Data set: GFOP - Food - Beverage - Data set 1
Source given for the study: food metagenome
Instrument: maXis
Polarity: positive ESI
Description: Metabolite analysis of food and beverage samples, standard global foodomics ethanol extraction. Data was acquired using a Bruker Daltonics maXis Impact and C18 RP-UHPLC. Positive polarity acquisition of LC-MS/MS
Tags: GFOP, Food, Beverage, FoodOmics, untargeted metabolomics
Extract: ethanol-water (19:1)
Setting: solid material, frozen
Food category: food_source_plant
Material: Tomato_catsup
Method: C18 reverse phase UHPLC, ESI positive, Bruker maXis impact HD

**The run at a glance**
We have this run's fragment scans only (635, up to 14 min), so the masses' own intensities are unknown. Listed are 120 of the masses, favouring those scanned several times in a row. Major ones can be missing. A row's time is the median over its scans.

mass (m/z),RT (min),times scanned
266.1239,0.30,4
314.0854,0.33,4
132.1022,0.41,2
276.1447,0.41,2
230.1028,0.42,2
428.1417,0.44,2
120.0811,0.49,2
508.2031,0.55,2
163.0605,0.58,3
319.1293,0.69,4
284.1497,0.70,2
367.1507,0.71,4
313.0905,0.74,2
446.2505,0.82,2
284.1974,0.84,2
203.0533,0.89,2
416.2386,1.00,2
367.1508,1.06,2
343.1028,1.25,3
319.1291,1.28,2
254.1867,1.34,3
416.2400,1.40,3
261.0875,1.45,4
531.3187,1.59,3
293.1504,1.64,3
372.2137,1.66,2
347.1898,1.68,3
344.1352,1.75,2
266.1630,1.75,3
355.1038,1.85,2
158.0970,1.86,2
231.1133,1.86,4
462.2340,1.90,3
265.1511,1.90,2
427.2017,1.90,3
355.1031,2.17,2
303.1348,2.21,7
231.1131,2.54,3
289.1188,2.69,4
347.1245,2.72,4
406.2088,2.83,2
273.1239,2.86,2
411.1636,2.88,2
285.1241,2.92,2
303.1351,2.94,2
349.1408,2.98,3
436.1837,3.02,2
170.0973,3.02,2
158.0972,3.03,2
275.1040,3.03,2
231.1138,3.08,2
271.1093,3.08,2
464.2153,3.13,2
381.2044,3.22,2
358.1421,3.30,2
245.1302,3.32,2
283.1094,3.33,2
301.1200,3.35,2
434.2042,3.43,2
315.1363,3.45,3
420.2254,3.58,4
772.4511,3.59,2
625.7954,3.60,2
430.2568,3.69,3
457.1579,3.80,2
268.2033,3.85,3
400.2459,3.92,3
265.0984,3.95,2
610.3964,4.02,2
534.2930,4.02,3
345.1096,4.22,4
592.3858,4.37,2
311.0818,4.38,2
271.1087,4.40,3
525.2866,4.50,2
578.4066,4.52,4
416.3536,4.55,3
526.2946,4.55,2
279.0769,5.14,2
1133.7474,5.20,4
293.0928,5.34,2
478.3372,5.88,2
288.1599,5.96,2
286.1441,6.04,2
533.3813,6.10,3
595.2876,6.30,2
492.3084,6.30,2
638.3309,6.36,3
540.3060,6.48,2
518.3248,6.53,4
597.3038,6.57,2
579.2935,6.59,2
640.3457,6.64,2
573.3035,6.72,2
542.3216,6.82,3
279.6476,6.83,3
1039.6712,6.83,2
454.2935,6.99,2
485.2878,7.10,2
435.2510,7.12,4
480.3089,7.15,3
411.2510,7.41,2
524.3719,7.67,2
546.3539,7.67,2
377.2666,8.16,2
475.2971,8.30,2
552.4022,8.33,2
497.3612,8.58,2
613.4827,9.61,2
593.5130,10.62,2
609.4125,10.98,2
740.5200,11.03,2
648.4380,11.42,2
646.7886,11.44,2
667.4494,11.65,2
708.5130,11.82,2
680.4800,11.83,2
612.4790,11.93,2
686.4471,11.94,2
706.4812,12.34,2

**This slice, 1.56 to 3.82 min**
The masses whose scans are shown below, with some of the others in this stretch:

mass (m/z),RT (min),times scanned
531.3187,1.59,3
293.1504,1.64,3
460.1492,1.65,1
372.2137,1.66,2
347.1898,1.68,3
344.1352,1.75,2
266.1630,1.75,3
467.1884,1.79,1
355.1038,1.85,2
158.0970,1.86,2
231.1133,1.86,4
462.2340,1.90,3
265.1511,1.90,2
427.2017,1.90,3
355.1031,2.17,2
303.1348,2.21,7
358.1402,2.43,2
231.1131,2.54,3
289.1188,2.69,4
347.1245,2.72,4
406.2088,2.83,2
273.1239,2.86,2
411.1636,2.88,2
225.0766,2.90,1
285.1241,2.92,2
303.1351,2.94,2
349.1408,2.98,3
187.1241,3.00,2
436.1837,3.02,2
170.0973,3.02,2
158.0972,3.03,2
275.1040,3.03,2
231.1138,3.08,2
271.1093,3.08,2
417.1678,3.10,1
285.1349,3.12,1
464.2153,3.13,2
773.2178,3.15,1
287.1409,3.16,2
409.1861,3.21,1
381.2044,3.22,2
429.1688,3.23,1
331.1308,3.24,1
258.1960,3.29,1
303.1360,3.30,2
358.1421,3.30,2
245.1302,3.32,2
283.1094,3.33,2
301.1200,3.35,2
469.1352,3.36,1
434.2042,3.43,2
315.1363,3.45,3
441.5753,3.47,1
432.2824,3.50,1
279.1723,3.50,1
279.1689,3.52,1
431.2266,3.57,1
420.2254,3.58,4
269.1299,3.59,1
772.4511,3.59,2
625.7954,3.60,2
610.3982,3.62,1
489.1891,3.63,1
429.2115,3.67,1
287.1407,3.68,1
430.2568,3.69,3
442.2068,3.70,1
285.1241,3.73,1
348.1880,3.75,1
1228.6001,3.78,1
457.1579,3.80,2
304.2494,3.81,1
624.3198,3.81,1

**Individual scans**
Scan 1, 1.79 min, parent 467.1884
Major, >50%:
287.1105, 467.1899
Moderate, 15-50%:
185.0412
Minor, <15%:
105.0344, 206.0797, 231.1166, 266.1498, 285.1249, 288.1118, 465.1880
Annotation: Likely formula C21H32O10 ([M+Na]+, ion C21H32NaO10+). A better scan would help confirm this.
Peaks: 287.1105 C11H20NaO7+ | 105.0344 C7H5O+

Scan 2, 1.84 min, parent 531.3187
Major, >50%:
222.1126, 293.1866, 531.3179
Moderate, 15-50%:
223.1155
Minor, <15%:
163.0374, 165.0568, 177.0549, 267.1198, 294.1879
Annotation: [M+H]+ of C28H42N4O6, probably Kukoamine A, O=C(CCc1ccc(O)c(O)c1)NCCCNCCCCNCCCNC(=O)CCc1ccc(O)c(O)c1. Class: Phenols.
Peaks: 531.3179 precursor | 293.1866 C16H25N2O3+ | 222.1126 C12H16NO3+ | 177.0549 C10H9O3+
Possible structures for C28H42N4O6 [M+H]+ (probability): Kukoamine A, O=C(CCc1ccc(O)c(O)c1)NCCCNCCCCNCCCNC(=O)CCc1ccc(O)c(O)c1: 82% | Kukoamine B, NCCCN(CCCCNCCCNC(=O)CCc1ccc(O)c(O)c1)C(=O)CCc1ccc(O)c(O)c1: 14% | none of these: 4%

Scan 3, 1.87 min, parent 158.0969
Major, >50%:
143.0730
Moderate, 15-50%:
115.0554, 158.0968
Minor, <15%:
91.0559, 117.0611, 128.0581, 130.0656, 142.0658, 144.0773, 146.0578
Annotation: The ion is C11H12N+. May be an in-source fragment.
Peaks: 158.0968 precursor | 143.0730 C10H9N+• | 142.0658 C10H8N+ (CH4 lost) | 130.0656 C9H8N+ (C2H4 lost) | 115.0554 C9H7+ (C2H5N lost)

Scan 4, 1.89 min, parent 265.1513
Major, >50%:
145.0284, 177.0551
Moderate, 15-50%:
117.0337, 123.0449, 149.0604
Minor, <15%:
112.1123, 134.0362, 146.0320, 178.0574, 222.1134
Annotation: Small ions: 112.1123 C7H14N+.

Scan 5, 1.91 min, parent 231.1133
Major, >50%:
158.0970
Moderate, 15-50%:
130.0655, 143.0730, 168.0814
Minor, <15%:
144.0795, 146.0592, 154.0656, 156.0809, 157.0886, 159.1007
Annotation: Tetrahydroharman-3-carboxylic acid, C13H14N2O2, [M+H]+, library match (level 2). SMILES O=C(O)C1Cc2c([nH]c3ccccc23)C(C)N1 Stereochemistry is not determined. Compound class: Alkaloids and derivatives > Harmala alkaloids.
Peaks: 168.0814 C12H10N+ (CH5NO2 lost) | 158.0970 C11H12N+ (C2H3NO2 lost) | 157.0886 C11H11N+• | 156.0809 C11H10N+ (C2H5NO2 lost) | 154.0656 C11H8N+ (C2H7NO2 lost) | 143.0730 C10H9N+• | 130.0655 C9H8N+ indolylmethyl (quinolinium)

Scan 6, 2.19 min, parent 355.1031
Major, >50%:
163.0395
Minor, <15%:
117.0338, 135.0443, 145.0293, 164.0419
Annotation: Putatively Chlorogenic Acid (C16H18O9, [M+H]+): O=C(C=Cc1ccc(O)c(O)c1)OC1CC(O)(C(=O)O)CC(O)C1O Could also be Cryptochlorogenic acid (O=C(C=Cc1ccc(O)c(O)c1)OC1C(O)CC(O)(C(=O)O)CC1O).
Peaks: 163.0395 C9H7O3+ | 145.0293 C9H5O2+ | 135.0443 C8H7O2+ | 117.0338 C8H5O+

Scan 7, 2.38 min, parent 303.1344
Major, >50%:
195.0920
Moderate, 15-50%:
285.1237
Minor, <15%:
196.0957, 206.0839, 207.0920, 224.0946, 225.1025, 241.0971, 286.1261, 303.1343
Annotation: Tentatively Aspergillspin B, OCC(O)C(O)CC(O)c1nccc2c1[nH]c1ccccc12 (C16H18N2O4, [M+H]+). Class: Harmala alkaloids.
Peaks: 303.1343 precursor | 285.1237 C16H17N2O3+ (H2O lost) | 225.1025 C14H13N2O+ (C2H6O3 lost) | 207.0920 C14H11N2+ | 195.0920 C13H11N2+
Possible structures for C16H18N2O4 [M+H]+ (probability): Aspergillspin B, OCC(O)C(O)CC(O)c1nccc2c1[nH]c1ccccc12: 63% | none of these: 37%

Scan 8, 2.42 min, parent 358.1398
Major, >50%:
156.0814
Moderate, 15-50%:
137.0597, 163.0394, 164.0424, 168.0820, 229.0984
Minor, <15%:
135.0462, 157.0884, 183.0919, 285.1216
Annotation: Ion formula probably C18H20N3O5+.
Peaks: 229.0984 C13H13N2O2+ | 183.0919 C12H11N2+ | 168.0820 C12H10N+ | 163.0394 C9H7O3+ | 156.0814 C11H10N+ | 137.0597 C8H9O2+

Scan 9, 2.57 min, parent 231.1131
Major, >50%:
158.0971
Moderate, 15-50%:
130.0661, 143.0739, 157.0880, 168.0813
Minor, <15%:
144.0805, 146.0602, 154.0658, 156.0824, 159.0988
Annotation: Neutral formula C13H14N2O2 ([M+H]+); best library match Tetrahydroharman-3-carboxylic acid, SMILES CC1NC(C(=O)O)Cc2c1[nH]c1ccccc21.
Peaks: 168.0813 C12H10N+ (CH5NO2 lost) | 158.0971 C11H12N+ (C2H3NO2 lost) | 156.0824 C11H10N+ (C2H5NO2 lost) | 154.0658 C11H8N+ (C2H7NO2 lost) | 146.0602 C9H8NO+ (C4H7NO lost) | 144.0805 C10H10N+ (C3H5NO2 lost) | 143.0739 C10H9N+• | 130.0661 C9H8N+ indolylmethyl (quinolinium)

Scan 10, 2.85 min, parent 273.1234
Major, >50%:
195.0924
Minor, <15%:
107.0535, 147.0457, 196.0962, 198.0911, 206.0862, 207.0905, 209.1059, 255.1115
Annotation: Ion formula probably C15H17N2O3+. Another ion of the same compound would help confirm this.
Peaks: 195.0924 C13H11N2+ (C2H6O3 lost)

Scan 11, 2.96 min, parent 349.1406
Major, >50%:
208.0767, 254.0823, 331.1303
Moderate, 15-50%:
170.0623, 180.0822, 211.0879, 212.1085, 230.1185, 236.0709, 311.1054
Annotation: Likely formula C17H20N2O6 ([M+H]+, ion C17H21N2O6+).
Peaks: 331.1303 C17H19N2O5+ (H2O lost) | 254.0823 C15H12NO3+ | 236.0709 C15H10NO2+ | 230.1185 C14H16NO2+ | 212.1085 C14H14NO+ | 211.0879 C13H11N2O+ | 208.0767 C14H10NO+ | 180.0822 C13H10N+

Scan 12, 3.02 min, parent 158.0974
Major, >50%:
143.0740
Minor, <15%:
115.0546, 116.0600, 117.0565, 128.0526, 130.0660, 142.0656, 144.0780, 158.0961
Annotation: The ion is C11H12N+. May be an in-source fragment.
Peaks: 158.0961 precursor | 143.0740 C10H9N+• | 142.0656 C10H8N+ (CH4 lost) | 130.0660 C9H8N+ (C2H4 lost) | 115.0546 C9H7+ (C2H5N lost)

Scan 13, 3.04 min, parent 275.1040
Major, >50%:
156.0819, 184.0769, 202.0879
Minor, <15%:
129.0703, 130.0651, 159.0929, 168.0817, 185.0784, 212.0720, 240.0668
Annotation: Tentative formulas, best first: C14H15N2O4+ 0.80. The first would be C14H14N2O4 as [M+H]+. Assuming C14H15N2O4+: assigned product ions: 240.0668 C14H10NO3+, 212.0720 C13H10NO2+, 202.0879 C12H12NO2+, 184.0769 C12H10NO+, 168.0817 C12H10N+, 159.0929 C10H11N2+, 156.0819 C11H10N+, 130.0651 C9H8N+, 129.0703 C10H9+.

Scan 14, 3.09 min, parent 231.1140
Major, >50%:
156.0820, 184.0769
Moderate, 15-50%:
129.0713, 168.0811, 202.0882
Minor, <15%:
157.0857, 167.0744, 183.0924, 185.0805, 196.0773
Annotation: Losses from the precursor: C2H5NO2 to 156.0820. Tentative formulas, best first: C13H15N2O2+ 0.78. The first would be C13H14N2O2 as [M+H]+. Assuming C13H15N2O2+: fragment formulas: 196.0773 C13H10NO+, 184.0769 C12H10NO+, 183.0924 C12H11N2+, 168.0811 C12H10N+, 156.0820 C11H10N+, 129.0713 C10H9+.

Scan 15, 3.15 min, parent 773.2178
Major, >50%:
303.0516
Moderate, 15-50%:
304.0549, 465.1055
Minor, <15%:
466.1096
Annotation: Tentatively CC1OC(OCC2OC(Oc3cc(O)c4c(=O)c(OC5OC(CO)C(O)C(O)C5O)c(-c5ccc(O)c(O)c5)oc4c3)C(O)C(O)C2O)C(O)C(O)C1O or a related isomer (C33H40O21, [M+H]+). Class: Flavonoids.
Peaks: 465.1055 C21H21O12+ | 303.0516 C15H11O7+

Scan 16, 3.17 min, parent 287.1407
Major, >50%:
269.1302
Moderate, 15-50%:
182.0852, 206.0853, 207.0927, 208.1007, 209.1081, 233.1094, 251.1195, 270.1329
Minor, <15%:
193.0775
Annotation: Likely formula C16H18N2O3 ([M+H]+, ion C16H19N2O3+). Class: Harmala alkaloids.
Peaks: 269.1302 C16H17N2O2+ (H2O lost) | 251.1195 C16H15N2O+ (2 H2O lost) | 233.1094 C16H13N2+ (3 H2O lost) | 209.1081 C14H13N2+ (C2H6O3 lost) | 208.1007 C14H12N2+• | 207.0927 C14H11N2+ | 206.0853 C14H10N2+• | 193.0775 C13H9N2+ | 182.0852 C12H10N2+•
Possible structures for C16H18N2O3 [M+H]+ (probability): 5-(9H-pyrido[3,4-b]indol-1-yl)pentane-1,2,5-triol, OCC(O)CCC(O)c1nccc2c1[nH]c1ccccc12 (in silico): 7% | CC(C(O)CO)C(O)c1nccc2c1[nH]c1ccccc12 (in silico): 5% | OCC(O)C(O)CCc1nccc2c1[nH]c1ccccc12 (in silico): 3% | none of these: 85%

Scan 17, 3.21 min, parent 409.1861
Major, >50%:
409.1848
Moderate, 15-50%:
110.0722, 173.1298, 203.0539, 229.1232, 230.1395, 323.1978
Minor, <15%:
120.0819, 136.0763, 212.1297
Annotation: Losses from the precursor: C6H12O6 to 229.1232. Small ions: 136.0763 C8H10NO+, 120.0819 C8H10N+. Commonly read as 136.0763 (tyrosine immonium), 120.0819 (phenylalanine immonium), though other structures fit.

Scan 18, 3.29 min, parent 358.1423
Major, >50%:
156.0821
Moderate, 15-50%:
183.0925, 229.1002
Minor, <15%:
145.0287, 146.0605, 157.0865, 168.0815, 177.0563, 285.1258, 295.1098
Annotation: Ion formula probably C18H20N3O5+.
Peaks: 295.1098 C17H15N2O3+ (CH5NO2 lost) | 285.1258 C16H17N2O3+ (C2H3NO2 lost) | 183.0925 C12H11N2+ | 168.0815 C12H10N+ | 156.0821 C11H10N+ | 145.0287 C9H5O2+

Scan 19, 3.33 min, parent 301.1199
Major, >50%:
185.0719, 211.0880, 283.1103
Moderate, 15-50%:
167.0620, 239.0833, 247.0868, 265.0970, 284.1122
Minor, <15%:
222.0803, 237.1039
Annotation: The ion is C16H17N2O4+. Class: Harmala alkaloids.
Peaks: 265.0970 C16H13N2O2+ (2 H2O lost) | 247.0868 C16H11N2O+ (3 H2O lost) | 239.0833 C14H11N2O2+ (C2H6O2 lost) | 237.1039 C15H13N2O+ (CH2O2 + H2O lost) | 222.0803 C14H10N2O+• | 211.0880 C13H11N2O+ (C3H6O3 lost) | 185.0719 C11H9N2O+ | 167.0620 C11H7N2+

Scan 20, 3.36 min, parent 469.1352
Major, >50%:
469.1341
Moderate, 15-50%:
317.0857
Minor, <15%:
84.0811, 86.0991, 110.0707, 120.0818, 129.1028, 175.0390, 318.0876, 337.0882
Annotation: Small ions: 129.1028 C6H13N2O+, 120.0818 C8H10N+, 84.0811 C5H10N+.

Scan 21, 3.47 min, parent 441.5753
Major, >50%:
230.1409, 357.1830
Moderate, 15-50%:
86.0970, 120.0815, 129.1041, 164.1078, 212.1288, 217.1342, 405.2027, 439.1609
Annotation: Small ions: 164.1078 C10H14NO+, 120.0815 C8H10N+, 86.0970 C5H12N+. Commonly read as 120.0815 (phenylalanine immonium), 86.0970 (leucine or isoleucine immonium), though other structures fit.

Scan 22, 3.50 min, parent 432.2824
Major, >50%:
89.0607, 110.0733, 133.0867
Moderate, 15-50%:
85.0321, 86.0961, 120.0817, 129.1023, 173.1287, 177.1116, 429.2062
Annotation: Ion formula probably C18H42NO10+. A better scan would help confirm this.

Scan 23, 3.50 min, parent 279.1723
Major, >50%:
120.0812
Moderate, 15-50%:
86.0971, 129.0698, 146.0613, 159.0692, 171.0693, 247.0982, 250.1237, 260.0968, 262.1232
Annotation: Tentatively 2-[[(2S)-2-amino-3-phenylpropanoyl]amino]hexanoic acid, CCCCC(NC(=O)C(N)Cc1ccccc1)C(=O)O or a related isomer (C15H22N2O3, [M+H]+). Class: Carboxylic acids and derivatives. A better scan would help confirm this.
Peaks: 159.0692 C10H9NO+• | 146.0613 C9H8NO+ | 129.0698 C10H9+ | 120.0812 C8H10N+ | 86.0971 C5H12N+

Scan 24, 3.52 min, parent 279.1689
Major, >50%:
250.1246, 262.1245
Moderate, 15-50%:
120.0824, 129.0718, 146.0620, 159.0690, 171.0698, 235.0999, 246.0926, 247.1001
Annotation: Ion formula probably C13H24N2NaO3+. Another ion of the same compound would help confirm this. Much of the strong signal is not assigned to this ion.

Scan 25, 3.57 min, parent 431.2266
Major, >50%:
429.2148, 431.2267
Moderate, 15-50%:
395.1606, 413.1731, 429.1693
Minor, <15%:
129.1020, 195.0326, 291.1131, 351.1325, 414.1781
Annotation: No confident match or formula.

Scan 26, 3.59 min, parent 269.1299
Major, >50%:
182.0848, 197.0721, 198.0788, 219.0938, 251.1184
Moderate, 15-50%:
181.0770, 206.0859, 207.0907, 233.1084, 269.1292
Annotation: Losses from the precursor: 2 H2O to 233.1084. Tentative formulas, best first: C16H17N2O2+ 0.45.

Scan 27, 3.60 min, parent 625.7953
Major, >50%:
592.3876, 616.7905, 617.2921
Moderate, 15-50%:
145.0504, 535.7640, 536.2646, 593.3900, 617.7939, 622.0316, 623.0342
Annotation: Unassigned.

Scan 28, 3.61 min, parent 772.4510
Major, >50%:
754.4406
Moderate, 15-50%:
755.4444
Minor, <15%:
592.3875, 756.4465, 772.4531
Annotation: Likely formula C39H65NO14 ([M+H]+, ion C39H66NO14+).
Peaks: 772.4531 precursor | 754.4406 C39H64NO13+ (H2O lost) | 592.3875 C33H54NO8+

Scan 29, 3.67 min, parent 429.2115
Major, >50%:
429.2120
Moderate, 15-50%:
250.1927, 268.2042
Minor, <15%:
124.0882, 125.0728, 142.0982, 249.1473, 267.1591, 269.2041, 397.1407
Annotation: Losses from the precursor: C6H10O5 to 267.1591, C6H12O6 to 249.1473. Small ions: 142.0982 C6H12N3O+.

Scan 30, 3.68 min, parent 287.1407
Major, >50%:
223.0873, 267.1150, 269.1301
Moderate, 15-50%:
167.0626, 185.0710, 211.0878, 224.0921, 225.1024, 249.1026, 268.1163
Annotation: Likely formula C16H18N2O3 ([M+H]+, ion C16H19N2O3+).
Peaks: 269.1301 C16H17N2O2+ (H2O lost) | 225.1024 C14H13N2O+ (C2H6O2 lost) | 223.0873 C14H11N2O+ | 211.0878 C13H11N2O+ (C3H8O2 lost) | 185.0710 C11H9N2O+

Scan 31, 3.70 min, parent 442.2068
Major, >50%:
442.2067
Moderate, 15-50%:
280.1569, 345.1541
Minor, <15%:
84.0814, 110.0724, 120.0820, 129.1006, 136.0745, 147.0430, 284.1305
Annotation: Likely formula C19H33NO9 ([M+Na]+, ion C19H33NNaO9+). Another ion of the same compound would help confirm this.
Peaks: 345.1541 C14H26NaO8+ (C5H7NO lost) | 284.1305 C17H18NO3+ | 147.0430 C7H8NaO2+ | 136.0745 C6H11NNaO+ | 120.0820 C8H10N+ | 84.0814 C5H10N+

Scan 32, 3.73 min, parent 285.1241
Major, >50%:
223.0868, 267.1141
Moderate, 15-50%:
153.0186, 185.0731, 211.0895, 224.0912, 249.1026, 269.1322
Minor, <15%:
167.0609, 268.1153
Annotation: Losses from the precursor: H2O to 267.1141, 2 H2O to 249.1026.

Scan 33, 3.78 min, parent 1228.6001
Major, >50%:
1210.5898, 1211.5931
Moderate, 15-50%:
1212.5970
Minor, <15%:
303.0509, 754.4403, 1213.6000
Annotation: Likely formula C56H93NO28 ([M+H]+, ion C56H94NO28+). Class: Steroids and steroid derivatives.
Peaks: 1211.5931 C56H93NO27+• | 1210.5898 C56H92NO27+ (H2O lost) | 754.4403 C39H64NO13+

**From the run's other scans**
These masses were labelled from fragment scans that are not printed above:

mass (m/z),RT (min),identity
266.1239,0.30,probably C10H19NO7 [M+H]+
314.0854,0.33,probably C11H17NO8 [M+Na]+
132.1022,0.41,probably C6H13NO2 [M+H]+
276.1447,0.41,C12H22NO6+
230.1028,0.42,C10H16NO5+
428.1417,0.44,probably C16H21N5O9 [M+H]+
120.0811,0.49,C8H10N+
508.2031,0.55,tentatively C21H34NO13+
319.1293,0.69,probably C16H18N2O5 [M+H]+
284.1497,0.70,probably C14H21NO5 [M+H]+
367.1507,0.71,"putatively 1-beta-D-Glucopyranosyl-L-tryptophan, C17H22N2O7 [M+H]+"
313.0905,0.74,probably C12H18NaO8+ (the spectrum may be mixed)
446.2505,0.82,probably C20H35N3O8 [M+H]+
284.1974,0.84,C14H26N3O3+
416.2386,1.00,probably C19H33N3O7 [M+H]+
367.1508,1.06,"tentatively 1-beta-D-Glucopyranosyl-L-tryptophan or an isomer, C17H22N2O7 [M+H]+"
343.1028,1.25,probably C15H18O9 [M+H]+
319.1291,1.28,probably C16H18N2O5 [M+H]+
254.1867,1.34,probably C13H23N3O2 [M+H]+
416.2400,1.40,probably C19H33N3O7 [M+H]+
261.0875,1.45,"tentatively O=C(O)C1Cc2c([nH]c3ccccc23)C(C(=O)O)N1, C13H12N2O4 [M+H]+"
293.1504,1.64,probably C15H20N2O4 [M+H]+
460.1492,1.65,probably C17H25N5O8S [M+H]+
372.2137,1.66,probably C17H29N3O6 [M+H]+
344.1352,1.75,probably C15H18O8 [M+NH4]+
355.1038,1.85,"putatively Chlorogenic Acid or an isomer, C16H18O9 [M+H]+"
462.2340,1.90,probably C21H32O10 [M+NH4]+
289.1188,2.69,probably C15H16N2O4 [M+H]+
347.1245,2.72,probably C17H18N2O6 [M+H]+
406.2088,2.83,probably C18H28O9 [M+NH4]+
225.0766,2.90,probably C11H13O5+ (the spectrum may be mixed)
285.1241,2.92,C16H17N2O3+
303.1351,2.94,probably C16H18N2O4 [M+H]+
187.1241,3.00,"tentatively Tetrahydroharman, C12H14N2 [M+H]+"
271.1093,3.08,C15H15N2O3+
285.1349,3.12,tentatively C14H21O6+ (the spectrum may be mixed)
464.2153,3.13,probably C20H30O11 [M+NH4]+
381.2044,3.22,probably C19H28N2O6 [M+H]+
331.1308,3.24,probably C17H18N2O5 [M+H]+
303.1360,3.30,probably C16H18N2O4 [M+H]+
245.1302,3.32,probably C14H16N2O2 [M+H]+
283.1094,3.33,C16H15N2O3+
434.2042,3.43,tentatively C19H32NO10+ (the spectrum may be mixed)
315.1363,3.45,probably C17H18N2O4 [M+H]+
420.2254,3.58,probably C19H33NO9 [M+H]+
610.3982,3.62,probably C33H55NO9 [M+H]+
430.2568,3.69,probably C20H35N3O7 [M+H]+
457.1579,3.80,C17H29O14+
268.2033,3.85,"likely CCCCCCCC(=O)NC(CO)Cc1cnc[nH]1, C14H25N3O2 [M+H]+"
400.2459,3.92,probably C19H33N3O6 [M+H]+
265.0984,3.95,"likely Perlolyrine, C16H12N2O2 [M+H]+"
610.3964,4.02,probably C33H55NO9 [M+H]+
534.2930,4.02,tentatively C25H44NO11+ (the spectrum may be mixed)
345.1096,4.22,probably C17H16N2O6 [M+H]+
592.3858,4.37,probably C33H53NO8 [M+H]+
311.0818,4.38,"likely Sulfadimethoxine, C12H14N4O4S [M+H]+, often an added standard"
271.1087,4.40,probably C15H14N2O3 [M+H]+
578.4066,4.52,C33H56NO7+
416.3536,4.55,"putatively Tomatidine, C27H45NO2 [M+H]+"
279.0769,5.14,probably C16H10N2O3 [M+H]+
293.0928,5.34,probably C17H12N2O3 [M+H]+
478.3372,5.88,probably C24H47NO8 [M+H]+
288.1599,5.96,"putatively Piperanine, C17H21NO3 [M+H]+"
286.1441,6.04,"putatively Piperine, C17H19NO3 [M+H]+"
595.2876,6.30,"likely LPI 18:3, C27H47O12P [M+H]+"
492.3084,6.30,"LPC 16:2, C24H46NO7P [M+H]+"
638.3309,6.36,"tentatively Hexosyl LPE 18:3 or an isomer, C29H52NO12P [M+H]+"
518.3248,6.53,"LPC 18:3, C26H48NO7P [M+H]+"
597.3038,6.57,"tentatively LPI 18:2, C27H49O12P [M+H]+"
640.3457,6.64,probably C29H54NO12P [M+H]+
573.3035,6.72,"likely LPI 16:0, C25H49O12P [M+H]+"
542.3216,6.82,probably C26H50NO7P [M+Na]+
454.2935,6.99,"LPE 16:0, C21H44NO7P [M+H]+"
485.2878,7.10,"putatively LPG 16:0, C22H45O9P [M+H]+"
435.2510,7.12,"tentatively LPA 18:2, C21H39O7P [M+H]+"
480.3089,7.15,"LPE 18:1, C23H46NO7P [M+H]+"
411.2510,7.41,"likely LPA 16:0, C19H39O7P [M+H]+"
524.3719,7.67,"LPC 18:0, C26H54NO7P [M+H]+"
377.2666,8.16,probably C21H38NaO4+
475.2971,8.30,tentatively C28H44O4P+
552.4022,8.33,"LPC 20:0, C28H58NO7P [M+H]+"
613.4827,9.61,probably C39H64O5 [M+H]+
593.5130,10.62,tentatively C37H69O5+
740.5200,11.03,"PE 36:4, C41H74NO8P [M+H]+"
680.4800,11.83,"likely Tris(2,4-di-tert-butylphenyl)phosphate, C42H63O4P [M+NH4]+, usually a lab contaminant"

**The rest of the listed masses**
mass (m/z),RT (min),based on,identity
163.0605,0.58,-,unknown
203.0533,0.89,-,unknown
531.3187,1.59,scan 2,"likely Kukoamine A, C28H42N4O6 [M+H]+"
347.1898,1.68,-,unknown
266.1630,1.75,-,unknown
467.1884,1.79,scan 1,probably C21H32O10 [M+Na]+
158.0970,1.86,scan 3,C11H12N+
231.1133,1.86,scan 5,"putatively Tetrahydroharman-3-carboxylic acid, C13H14N2O2 [M+H]+"
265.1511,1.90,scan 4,unknown
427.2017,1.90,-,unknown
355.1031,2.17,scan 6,"putatively Chlorogenic Acid or an isomer, C16H18O9 [M+H]+"
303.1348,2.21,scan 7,"tentatively Aspergillspin B, C16H18N2O4 [M+H]+"
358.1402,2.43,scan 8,tentatively C18H20N3O5+
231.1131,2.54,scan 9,"putatively Tetrahydroharman-3-carboxylic acid, C13H14N2O2 [M+H]+"
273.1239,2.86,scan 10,tentatively C15H17N2O3+
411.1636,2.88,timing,probably [M+Na]+ of the molecule that gives 406.2088 (C18H28O9)
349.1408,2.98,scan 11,probably C17H20N2O6 [M+H]+
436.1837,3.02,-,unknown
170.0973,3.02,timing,probably [M+H-NH3]+ of the molecule that gives 187.1241 (tentatively Tetrahydroharman)
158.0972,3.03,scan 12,C11H12N+
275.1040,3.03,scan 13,unknown
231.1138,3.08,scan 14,unknown
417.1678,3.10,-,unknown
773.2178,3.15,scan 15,"tentatively CC1OC(OCC2OC(Oc3cc(O)c4c(=O)c(OC5OC(CO)C(O)C(O)C5O)c(-c5ccc(O)c(O)c5)oc4c3)C(O)C(O)C2O)C(O)C(O)C1O or an isomer, C33H40O21 [M+H]+"
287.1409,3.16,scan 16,probably C16H18N2O3 [M+H]+
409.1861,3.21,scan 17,unknown
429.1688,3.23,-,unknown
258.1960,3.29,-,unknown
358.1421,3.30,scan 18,tentatively C18H20N3O5+
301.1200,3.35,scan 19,C16H17N2O4+
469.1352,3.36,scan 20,unknown
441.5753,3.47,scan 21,unknown
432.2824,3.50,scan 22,tentatively C18H42NO10+
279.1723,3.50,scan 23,"tentatively 2-[[(2S)-2-amino-3-phenylpropanoyl]amino]hexanoic acid or an isomer, C15H22N2O3 [M+H]+"
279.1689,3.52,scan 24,tentatively C13H24N2NaO3+ (the spectrum may be mixed)
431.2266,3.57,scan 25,unknown
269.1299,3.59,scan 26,unknown
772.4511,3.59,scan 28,probably C39H65NO14 [M+H]+
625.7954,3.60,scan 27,unknown
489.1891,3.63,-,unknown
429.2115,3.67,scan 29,unknown
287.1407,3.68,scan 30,probably C16H18N2O3 [M+H]+
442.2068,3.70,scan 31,probably C19H33NO9 [M+Na]+
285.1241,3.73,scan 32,unknown
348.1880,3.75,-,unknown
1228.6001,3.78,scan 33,probably C56H93NO28 [M+H]+
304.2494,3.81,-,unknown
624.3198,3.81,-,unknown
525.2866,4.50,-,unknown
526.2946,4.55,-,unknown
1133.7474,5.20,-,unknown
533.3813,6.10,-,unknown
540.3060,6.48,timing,probably [M+Na]+ of the molecule that gives 518.3248 (LPC 18:3)
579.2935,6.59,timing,probably [M+H-H2O]+ of the molecule that gives 597.3038 (tentatively LPI 18:2)
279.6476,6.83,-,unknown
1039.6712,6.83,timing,probably [2M+H]+ of the molecule that gives 542.3216 (C26H50NO7P)
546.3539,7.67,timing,probably [M+Na]+ of the molecule that gives 524.3719 (LPC 18:0)
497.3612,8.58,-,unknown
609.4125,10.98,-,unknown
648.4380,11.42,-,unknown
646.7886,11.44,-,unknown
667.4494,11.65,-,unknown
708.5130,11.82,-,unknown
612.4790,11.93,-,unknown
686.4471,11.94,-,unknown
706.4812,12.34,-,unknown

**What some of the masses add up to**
- At 2.83 min, 2 masses probably come from one molecule, C18H28O9: 406.2088 [M+NH4]+ and 411.1636 [M+Na]+.
- At 3.00 min, 2 masses probably come from one molecule, tentatively Tetrahydroharman (C12H14N2): 187.1241 [M+H]+ and 170.0973 [M+H-NH3]+.
- At 6.53 min, 2 masses probably come from one molecule, LPC 18:3 (C26H48NO7P): 518.3248 [M+H]+ and 540.3060 [M+Na]+.
- At 6.57 min, 2 masses probably come from one molecule, tentatively LPI 18:2 (C27H49O12P): 597.3038 [M+H]+ and 579.2935 [M+H-H2O]+.
- At 6.82 min, 2 masses probably come from one molecule, C26H50NO7P: 542.3216 [M+Na]+ and 1039.6712 [2M+H]+.
- At 7.67 min, 2 masses probably come from one molecule, LPC 18:0 (C26H54NO7P): 524.3719 [M+H]+ and 546.3539 [M+Na]+.